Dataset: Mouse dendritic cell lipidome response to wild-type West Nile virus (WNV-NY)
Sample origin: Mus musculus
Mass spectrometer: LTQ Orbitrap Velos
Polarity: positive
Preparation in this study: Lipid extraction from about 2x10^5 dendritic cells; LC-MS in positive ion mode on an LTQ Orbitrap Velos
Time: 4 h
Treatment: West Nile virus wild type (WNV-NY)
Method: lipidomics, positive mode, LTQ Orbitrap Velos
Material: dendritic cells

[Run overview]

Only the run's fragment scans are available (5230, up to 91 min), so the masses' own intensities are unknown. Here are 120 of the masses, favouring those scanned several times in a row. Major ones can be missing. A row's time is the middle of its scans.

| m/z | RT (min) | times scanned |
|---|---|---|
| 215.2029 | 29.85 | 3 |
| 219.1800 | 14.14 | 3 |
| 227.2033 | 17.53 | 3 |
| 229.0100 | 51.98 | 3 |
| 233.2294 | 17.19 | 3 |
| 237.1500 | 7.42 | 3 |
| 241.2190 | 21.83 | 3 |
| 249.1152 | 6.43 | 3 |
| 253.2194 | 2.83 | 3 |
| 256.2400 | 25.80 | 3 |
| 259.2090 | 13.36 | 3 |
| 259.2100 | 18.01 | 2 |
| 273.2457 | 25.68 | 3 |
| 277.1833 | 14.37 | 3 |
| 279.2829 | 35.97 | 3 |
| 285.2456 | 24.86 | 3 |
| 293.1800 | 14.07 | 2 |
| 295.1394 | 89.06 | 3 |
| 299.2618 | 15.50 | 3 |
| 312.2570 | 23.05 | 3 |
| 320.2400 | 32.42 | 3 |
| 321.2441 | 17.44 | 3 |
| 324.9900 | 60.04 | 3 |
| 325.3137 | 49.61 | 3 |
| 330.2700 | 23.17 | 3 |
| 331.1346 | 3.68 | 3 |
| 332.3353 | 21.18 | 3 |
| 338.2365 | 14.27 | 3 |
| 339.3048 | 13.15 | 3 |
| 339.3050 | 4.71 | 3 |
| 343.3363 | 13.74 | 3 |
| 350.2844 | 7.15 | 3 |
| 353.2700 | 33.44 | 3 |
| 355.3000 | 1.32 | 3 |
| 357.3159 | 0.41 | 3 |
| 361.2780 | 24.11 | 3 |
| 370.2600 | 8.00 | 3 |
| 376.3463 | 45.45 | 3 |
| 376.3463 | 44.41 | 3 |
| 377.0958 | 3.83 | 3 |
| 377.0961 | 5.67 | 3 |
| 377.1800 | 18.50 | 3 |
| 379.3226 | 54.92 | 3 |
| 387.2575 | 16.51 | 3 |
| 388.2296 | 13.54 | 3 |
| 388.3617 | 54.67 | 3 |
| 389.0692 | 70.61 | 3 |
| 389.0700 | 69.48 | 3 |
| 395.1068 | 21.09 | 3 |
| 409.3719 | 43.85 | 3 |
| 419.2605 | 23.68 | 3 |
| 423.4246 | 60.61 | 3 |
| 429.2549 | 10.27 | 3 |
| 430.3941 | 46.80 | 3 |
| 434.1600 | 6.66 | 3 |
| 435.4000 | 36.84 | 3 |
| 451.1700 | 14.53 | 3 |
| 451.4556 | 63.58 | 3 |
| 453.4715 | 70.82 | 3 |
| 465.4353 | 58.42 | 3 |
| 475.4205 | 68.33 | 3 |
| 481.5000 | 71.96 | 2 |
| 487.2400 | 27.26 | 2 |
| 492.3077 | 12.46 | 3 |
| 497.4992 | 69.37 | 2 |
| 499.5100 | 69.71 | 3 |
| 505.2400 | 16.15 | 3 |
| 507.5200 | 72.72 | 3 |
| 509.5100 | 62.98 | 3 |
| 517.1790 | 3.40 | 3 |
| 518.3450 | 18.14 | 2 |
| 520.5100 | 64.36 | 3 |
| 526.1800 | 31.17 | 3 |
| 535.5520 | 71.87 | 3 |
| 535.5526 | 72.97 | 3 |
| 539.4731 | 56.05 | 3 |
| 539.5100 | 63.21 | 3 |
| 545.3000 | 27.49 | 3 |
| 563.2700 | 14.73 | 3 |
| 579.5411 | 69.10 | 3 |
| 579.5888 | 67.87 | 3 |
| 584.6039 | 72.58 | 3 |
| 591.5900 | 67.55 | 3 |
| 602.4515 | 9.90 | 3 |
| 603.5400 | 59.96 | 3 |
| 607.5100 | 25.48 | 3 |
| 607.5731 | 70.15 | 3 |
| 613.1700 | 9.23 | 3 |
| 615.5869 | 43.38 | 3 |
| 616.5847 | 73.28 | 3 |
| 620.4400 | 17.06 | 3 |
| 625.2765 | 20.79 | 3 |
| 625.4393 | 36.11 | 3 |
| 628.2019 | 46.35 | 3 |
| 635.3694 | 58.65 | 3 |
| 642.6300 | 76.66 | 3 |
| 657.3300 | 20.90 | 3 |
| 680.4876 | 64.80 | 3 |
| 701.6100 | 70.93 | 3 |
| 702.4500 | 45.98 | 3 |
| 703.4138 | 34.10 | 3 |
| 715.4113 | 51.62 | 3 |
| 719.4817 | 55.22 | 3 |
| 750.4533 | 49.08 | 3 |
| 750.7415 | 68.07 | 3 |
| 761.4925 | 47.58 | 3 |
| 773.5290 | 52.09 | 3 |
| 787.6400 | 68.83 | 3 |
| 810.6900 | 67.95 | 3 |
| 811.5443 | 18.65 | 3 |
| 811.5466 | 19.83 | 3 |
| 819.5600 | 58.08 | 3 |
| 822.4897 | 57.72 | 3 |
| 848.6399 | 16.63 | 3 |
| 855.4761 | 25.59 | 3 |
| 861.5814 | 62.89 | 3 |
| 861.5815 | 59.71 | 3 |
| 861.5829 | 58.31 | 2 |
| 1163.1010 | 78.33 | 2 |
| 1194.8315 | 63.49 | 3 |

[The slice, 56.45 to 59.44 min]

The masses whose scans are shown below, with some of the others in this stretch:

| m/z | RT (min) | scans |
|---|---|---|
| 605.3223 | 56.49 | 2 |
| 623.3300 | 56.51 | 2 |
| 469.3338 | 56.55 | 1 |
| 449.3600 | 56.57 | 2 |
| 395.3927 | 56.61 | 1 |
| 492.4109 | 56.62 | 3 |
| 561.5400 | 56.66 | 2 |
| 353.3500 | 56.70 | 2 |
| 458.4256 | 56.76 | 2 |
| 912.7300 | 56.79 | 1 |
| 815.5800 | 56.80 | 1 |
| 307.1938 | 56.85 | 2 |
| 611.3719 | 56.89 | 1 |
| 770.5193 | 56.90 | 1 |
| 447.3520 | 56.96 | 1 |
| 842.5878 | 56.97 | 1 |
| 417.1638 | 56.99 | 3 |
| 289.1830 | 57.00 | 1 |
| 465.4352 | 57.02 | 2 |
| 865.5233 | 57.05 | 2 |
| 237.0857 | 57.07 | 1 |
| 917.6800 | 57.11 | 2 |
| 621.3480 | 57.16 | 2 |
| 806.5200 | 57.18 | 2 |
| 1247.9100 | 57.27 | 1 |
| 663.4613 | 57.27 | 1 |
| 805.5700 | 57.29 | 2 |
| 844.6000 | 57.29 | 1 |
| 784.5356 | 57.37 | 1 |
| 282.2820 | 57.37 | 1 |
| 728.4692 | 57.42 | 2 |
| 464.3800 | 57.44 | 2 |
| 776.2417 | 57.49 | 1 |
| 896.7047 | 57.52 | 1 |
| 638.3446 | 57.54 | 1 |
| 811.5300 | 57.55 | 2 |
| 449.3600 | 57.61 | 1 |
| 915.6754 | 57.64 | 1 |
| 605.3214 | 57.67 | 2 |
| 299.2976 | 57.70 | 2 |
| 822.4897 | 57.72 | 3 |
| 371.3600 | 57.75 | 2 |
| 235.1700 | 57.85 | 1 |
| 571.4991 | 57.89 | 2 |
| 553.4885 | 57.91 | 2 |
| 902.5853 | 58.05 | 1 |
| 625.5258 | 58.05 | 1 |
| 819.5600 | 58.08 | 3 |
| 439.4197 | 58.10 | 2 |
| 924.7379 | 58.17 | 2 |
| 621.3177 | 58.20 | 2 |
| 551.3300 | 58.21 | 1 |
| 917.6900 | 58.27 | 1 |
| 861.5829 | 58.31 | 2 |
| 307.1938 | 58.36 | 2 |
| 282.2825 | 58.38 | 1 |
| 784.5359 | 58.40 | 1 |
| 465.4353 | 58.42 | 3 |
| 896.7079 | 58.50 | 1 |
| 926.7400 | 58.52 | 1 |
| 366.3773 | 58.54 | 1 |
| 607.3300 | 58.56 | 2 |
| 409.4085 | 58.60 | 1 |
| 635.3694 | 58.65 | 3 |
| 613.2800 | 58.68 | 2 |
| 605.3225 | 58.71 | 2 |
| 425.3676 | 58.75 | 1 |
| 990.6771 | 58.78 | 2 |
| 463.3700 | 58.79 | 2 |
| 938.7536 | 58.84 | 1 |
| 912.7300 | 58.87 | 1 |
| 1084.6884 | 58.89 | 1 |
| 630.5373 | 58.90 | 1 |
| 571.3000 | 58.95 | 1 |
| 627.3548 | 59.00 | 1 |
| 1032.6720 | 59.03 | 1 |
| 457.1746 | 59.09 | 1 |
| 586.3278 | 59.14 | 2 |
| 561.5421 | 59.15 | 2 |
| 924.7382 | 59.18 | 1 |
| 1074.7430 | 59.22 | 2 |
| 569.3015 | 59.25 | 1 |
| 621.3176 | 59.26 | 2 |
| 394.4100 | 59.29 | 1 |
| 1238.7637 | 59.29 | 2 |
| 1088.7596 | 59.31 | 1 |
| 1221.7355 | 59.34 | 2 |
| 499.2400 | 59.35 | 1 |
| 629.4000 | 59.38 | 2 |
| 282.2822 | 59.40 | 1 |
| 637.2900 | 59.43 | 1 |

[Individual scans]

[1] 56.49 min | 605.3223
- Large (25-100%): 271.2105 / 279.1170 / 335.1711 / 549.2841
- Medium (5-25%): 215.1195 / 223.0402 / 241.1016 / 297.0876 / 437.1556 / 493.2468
[M+H]+ of C33H50O6P2, probably Bis (2,4-di-tert-butylphenyl) pentaerythritol diphosphite, CC(C)(C)c1ccc(OP2OCC3(CO2)COP(Oc2ccc(C(C)(C)C)cc2C(C)(C)C)OC3)c(C(C)(C)C)c1. This scan alone may not settle the call.
Possible structures for C33H50O6P2 [M+H]+ (probability):
Bis (2,4-di-tert-butylphenyl) pentaerythritol diphosphite, CC(C)(C)c1ccc(OP2OCC3(CO2)COP(Oc2ccc(C(C)(C)C)cc2C(C)(C)C)OC3)c(C(C)(C)C)c1 (0.73)
something else (0.27)

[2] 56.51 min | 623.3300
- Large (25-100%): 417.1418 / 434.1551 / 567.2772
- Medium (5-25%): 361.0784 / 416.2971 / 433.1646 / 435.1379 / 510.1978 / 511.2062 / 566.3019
Tentative composition C33H53O7P2+. This ion alone may not settle the call.

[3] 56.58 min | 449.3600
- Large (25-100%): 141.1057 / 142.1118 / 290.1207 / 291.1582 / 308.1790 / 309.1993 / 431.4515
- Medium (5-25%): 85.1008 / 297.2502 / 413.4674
Low-mass fragments fit 141.1057 C7H13N2O+, 85.1008 C6H13+.

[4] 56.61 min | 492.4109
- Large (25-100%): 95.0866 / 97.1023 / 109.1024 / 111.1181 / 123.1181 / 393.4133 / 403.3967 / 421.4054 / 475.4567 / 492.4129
Ranked ion formulas (unconfirmed): C30H54NO4+, score 0.21. Low-mass fragments fit 111.1181 C8H15+, 97.1023 C7H13+.

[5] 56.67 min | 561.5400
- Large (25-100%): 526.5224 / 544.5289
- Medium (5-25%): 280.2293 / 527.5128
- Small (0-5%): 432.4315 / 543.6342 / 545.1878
Tentative composition C36H69N2O2+. This scan alone may not settle the call.

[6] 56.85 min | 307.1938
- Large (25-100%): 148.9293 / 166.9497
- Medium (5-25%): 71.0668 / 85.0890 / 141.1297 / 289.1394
Composition C18H27O4+; not identified further. This scan alone may not settle the call. Some main peaks are unassigned, so the spectrum may be mixed.

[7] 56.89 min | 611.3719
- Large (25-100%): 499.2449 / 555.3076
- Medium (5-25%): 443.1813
Tentative composition C40H52O3P+.
Possible structures for C40H51O3P [M+H]+ (probability):
CC(C)(C)c1ccc(OP(Oc2ccc(-c3ccccc3)cc2)Oc2ccc(C(C)(C)C)cc2C(C)(C)C)c(C(C)(C)C)c1 (in silico) (0.10)
something else (0.90)

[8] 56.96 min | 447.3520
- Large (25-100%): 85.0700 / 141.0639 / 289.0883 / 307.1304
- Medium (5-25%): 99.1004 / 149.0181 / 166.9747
Tentative composition C28H47O4+. This scan alone may not settle the call. Some main peaks are unassigned, so the spectrum may be mixed.

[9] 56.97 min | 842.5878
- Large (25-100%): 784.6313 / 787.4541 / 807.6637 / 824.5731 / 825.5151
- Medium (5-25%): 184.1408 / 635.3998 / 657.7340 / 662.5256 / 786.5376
Mass differences fit H2O to 824.5731, C6H12O6 to 662.5256.

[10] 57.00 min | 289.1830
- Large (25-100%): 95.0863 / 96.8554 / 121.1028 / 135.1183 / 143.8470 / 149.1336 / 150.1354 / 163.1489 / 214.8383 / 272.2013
Tentative composition C18H25O3+.

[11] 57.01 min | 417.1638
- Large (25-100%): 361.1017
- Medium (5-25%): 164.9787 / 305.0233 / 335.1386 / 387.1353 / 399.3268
[M+H]+ of C19H30O6P2; best candidate, uncertain: CC(C)(C)c1ccc(OP2OCC3(COP(O)OC3)CO2)c(C(C)(C)C)c1. This scan alone may not settle the call.
Possible structures for C19H30O6P2 [M+H]+ (probability):
CC(C)(C)c1ccc(OP2OCC3(COP(O)OC3)CO2)c(C(C)(C)C)c1 (0.52)
something else (0.48)

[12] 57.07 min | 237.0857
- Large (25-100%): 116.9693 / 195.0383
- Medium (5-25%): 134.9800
Likely calcium adduct ion: CaC8H21O3S+.

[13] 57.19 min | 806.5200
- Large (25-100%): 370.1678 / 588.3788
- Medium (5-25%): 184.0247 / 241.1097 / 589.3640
Ion C48H69N3NaO6+, likely [M+Na]+ of C48H69N3O6; structure open. This scan alone may not settle the call.

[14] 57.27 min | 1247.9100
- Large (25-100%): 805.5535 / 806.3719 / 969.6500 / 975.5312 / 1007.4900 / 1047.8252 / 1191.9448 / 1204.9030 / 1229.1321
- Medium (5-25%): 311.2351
Mass differences fit HNCO to 1204.9030.

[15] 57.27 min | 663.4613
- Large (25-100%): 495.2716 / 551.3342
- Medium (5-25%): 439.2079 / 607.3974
[M+H]+ of C42H63O4P, probably Tris(2,4-di-tert-butylphenyl)phosphate, CC(C)(C)c1ccc(OP(=O)(Oc2ccc(C(C)(C)C)cc2C(C)(C)C)Oc2ccc(C(C)(C)C)cc2C(C)(C)C)c(C(C)(C)C)c1.
Possible structures for C42H63O4P [M+H]+ (probability):
Tris(2,4-di-tert-butylphenyl)phosphate, CC(C)(C)c1ccc(OP(=O)(Oc2ccc(C(C)(C)C)cc2C(C)(C)C)Oc2ccc(C(C)(C)C)cc2C(C)(C)C)c(C(C)(C)C)c1 (0.80)
tris(3,5-ditert-butylphenyl) phosphate, CC(C)(C)c1cc(OP(=O)(Oc2cc(C(C)(C)C)cc(C(C)(C)C)c2)Oc2cc(C(C)(C)C)cc(C(C)(C)C)c2)cc(C(C)(C)C)c1 (0.04)
something else (0.16)

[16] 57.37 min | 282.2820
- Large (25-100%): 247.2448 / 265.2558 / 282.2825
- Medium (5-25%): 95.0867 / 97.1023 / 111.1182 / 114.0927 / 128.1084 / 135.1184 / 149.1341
Composition C18H36NO+; not identified further.

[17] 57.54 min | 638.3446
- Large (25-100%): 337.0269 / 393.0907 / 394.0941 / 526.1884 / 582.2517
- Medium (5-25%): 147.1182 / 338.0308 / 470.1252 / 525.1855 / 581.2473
Tentative composition C33H54NO7P2+. This ion alone may not settle the call. Some main peaks are unassigned, so the spectrum may be mixed.

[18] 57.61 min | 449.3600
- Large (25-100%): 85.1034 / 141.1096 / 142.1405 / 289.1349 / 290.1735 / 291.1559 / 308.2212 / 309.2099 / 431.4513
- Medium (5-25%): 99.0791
Low-mass fragments fit 85.1034 C6H13+.

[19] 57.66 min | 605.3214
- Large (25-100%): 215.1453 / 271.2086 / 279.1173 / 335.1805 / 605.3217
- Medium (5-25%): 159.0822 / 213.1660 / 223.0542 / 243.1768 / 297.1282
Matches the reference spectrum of Bis (2,4-di-tert-butylphenyl) pentaerythritol diphosphite. Formula C33H50O6P2, ion [M+H]+, structure O1CC2(COP1Oc1ccc(C(C)(C)C)cc1C(C)(C)C)COP(Oc1ccc(C(C)(C)C)cc1C(C)(C)C)OC2.

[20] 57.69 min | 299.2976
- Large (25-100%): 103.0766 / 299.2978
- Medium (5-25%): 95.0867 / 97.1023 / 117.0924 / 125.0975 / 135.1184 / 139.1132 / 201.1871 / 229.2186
[M+H]+ of C19H38O2; a weak lead is Methyl stearate, CCCCCCCCCCCCCCCCCC(=O)OC or something close to it.
Possible structures for C19H38O2 [M+H]+ (probability):
Methyl stearate, CCCCCCCCCCCCCCCCCC(=O)OC (0.29)
FA 19:0, CCCCCCCCCCCCCCCCCCC(=O)O (0.03)
something else (0.68)

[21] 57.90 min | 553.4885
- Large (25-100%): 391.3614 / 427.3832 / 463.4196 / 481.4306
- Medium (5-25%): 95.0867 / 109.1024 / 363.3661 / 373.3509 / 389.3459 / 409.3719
Tentative composition C34H65O5+.

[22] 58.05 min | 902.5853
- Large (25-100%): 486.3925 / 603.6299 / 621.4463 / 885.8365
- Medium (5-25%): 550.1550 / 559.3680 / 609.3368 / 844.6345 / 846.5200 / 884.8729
Tentative composition C47H85NO13P+. This ion alone may not settle the call.

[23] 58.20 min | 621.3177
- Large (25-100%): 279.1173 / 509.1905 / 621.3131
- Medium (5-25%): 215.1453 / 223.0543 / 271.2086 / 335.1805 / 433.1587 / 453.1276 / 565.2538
Ion C33H51O7P2+, likely [M+H]+ of C33H50O7P2; structure open. Likely class: Benzene and substituted derivatives.

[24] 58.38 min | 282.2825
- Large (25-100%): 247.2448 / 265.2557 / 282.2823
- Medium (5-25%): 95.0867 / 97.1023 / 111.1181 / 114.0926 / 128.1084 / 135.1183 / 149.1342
Composition C18H36NO+; not identified further. Likely class: Fatty Acyls. Possibly formed in the source.

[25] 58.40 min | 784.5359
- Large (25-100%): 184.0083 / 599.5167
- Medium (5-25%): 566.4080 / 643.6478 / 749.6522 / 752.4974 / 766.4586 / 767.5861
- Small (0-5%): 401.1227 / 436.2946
Tentative composition C48H70N3O6+. This ion alone may not settle the call. Some main peaks are unassigned, so the spectrum may be mixed.

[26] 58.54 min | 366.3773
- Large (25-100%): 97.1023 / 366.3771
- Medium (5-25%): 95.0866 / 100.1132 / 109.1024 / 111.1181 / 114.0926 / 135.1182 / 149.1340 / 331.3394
Probably FA 24:1 amide, C24H47NO, as [M+H]+.

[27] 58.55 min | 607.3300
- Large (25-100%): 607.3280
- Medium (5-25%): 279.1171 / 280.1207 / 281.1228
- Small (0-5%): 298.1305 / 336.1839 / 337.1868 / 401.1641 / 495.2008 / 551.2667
Mass differences fit C4H8 to 551.2667.

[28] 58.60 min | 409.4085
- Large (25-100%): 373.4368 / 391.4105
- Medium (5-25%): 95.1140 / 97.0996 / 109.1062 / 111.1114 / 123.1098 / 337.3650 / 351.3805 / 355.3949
Tentative composition C27H53O2+. This scan alone may not settle the call. Some main peaks are unassigned, so the spectrum may be mixed.

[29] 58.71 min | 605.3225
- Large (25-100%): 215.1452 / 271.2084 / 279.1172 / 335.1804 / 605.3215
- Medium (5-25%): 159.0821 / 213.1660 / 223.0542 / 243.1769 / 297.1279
[M+H]+ of C33H50O6P2: Bis (2,4-di-tert-butylphenyl) pentaerythritol diphosphite, CC(C)(C)c1ccc(OP2OCC3(CO2)COP(Oc2ccc(C(C)(C)C)cc2C(C)(C)C)OC3)c(C(C)(C)C)c1, or an isomer much like it. Likely class: Benzene and substituted derivatives.
Possible structures for C33H50O6P2 [M+H]+ (probability):
Bis (2,4-di-tert-butylphenyl) pentaerythritol diphosphite, CC(C)(C)c1ccc(OP2OCC3(CO2)COP(Oc2ccc(C(C)(C)C)cc2C(C)(C)C)OC3)c(C(C)(C)C)c1 (0.41)
something else (0.59)

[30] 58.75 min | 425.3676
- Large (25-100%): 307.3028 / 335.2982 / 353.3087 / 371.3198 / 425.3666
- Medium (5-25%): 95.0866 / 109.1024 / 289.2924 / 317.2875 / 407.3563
Composition C26H49O4+; not identified further.

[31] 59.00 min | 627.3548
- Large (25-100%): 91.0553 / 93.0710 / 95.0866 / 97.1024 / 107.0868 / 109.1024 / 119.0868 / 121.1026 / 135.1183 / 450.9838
Ranked ion formulas (unconfirmed): C36H51O9+, score 0.08. Low-mass fragments fit 97.1024 C7H13+.

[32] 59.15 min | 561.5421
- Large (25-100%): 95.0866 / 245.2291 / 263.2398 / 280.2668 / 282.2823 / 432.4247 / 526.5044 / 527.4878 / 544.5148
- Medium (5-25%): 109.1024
Ion C36H69N2O2+, likely [M+H]+ of C36H68N2O2; structure open.

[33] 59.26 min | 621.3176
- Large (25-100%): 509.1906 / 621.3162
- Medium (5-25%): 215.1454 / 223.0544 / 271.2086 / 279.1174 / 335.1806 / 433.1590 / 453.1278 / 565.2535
Ion C33H51O7P2+, likely [M+H]+ of C33H50O7P2; structure open. Likely class: Benzene and substituted derivatives.

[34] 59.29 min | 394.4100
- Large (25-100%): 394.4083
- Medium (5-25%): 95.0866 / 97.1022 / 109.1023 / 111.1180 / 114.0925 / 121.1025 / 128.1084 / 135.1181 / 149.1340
Ion C26H52NO+, likely [M+H]+ of C26H51NO; structure open. Likely class: Fatty Acyls.

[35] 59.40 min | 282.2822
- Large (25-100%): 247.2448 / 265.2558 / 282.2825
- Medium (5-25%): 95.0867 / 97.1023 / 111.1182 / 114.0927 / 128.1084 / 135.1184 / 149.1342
Composition C18H36NO+; not identified further. Possibly formed in the source.

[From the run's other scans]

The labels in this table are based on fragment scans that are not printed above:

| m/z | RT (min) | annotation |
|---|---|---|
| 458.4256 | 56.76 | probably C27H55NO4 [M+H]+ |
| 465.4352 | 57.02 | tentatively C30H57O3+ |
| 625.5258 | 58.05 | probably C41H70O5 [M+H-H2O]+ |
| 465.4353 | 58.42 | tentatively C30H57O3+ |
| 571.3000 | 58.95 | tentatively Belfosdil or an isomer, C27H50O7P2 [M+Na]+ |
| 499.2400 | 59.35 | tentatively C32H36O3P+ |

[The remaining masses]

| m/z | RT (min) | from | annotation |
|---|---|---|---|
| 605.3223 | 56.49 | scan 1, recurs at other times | likely Bis (2,4-di-tert-butylphenyl) pentaerythritol diphosphite, C33H50O6P2 [M+H]+, usually a lab contaminant (perhaps background, or a peak's tail) |
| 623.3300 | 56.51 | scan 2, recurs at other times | tentatively C33H53O7P2+ (perhaps background, or a peak's tail) |
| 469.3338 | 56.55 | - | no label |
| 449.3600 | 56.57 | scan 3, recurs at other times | no label (perhaps background, or a peak's tail) |
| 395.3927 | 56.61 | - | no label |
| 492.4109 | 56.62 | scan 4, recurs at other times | no label (perhaps background, or a peak's tail) |
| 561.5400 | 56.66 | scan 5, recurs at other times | tentatively C36H69N2O2+ (perhaps background, or a peak's tail) |
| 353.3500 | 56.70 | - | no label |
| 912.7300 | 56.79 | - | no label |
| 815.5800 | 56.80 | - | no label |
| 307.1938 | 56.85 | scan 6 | probably C18H27O4+ (the spectrum may be mixed) |
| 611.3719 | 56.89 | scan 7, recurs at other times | tentatively C40H52O3P+ (perhaps background, or a peak's tail) |
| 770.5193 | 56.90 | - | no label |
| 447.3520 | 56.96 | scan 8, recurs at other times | tentatively C28H47O4+ (the spectrum may be mixed) (perhaps background, or a peak's tail) |
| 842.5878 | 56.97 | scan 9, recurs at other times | no label (perhaps background, or a peak's tail) |
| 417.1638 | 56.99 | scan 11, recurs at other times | tentatively CC(C)(C)c1ccc(OP2OCC3(COP(O)OC3)CO2)c(C(C)(C)C)c1, C19H30O6P2 [M+H]+, usually a lab contaminant (perhaps background, or a peak's tail) |
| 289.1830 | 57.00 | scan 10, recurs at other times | tentatively C18H25O3+ (perhaps background, or a peak's tail) |
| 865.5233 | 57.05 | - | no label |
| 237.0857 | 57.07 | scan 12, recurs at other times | probably a calcium adduct ion (perhaps background, or a peak's tail) |
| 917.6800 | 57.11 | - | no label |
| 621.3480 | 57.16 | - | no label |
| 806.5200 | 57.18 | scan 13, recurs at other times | probably C48H69N3O6 [M+Na]+ (perhaps background, or a peak's tail) |
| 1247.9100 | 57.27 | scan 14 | no label |
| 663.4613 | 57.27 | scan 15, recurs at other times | likely Tris(2,4-di-tert-butylphenyl)phosphate, C42H63O4P [M+H]+, usually a lab contaminant (perhaps background, or a peak's tail) |
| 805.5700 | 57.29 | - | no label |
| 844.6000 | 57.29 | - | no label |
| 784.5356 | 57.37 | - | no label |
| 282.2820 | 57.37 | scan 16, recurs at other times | C18H36NO+ (perhaps background, or a peak's tail) |
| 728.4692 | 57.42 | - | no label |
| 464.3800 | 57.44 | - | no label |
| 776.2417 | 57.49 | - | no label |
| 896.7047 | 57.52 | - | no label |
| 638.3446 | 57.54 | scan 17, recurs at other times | tentatively C33H54NO7P2+ (the spectrum may be mixed) (perhaps background, or a peak's tail) |
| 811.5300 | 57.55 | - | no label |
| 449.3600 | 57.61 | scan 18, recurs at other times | no label (perhaps background, or a peak's tail) |
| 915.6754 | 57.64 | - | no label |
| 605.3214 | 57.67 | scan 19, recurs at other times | putatively Bis (2,4-di-tert-butylphenyl) pentaerythritol diphosphite, C33H50O6P2 [M+H]+, usually a lab contaminant (perhaps background, or a peak's tail) |
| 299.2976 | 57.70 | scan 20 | tentatively Methyl stearate or an isomer, C19H38O2 [M+H]+ |
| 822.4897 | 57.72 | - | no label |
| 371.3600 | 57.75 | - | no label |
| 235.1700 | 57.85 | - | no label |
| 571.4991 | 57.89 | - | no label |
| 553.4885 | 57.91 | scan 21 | tentatively C34H65O5+ |
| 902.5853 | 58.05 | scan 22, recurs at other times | tentatively C47H85NO13P+ (perhaps background, or a peak's tail) |
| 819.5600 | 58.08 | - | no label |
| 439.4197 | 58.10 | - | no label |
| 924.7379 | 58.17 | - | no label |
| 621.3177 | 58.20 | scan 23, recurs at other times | probably C33H50O7P2 [M+H]+ (perhaps background, or a peak's tail) |
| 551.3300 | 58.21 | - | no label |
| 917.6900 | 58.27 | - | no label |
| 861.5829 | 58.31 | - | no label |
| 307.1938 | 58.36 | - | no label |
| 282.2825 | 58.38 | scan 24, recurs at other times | C18H36NO+ (perhaps background, or a peak's tail) |
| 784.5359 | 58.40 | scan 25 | tentatively C48H70N3O6+ (the spectrum may be mixed) |
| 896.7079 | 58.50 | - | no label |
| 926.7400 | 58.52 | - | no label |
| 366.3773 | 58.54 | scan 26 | likely FA 24:1 amide, C24H47NO [M+H]+, usually a lab contaminant |
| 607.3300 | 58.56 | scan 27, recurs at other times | no label (perhaps background, or a peak's tail) |
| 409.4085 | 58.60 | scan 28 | tentatively C27H53O2+ (the spectrum may be mixed) |
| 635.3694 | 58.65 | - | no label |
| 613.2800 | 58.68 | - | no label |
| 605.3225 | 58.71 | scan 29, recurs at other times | Bis (2,4-di-tert-butylphenyl) pentaerythritol diphosphite or an isomer, C33H50O6P2 [M+H]+, usually a lab contaminant (perhaps background, or a peak's tail) |
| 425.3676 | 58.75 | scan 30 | C26H49O4+ |
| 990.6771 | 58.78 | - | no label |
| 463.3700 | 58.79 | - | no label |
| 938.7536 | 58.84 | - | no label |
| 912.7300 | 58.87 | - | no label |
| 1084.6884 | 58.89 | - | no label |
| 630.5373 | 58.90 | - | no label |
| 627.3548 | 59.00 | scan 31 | no label |
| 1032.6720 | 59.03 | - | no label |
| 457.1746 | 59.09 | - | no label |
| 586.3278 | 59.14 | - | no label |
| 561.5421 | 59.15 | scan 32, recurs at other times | probably C36H68N2O2 [M+H]+ (perhaps background, or a peak's tail) |
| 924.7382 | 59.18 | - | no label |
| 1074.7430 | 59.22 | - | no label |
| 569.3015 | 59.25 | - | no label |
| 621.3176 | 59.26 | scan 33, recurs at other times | probably C33H50O7P2 [M+H]+ (perhaps background, or a peak's tail) |
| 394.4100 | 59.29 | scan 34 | probably C26H51NO [M+H]+ |
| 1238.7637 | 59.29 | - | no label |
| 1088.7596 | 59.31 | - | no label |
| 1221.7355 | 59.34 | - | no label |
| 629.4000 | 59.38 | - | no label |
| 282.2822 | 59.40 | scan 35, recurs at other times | C18H36NO+ (perhaps background, or a peak's tail) |
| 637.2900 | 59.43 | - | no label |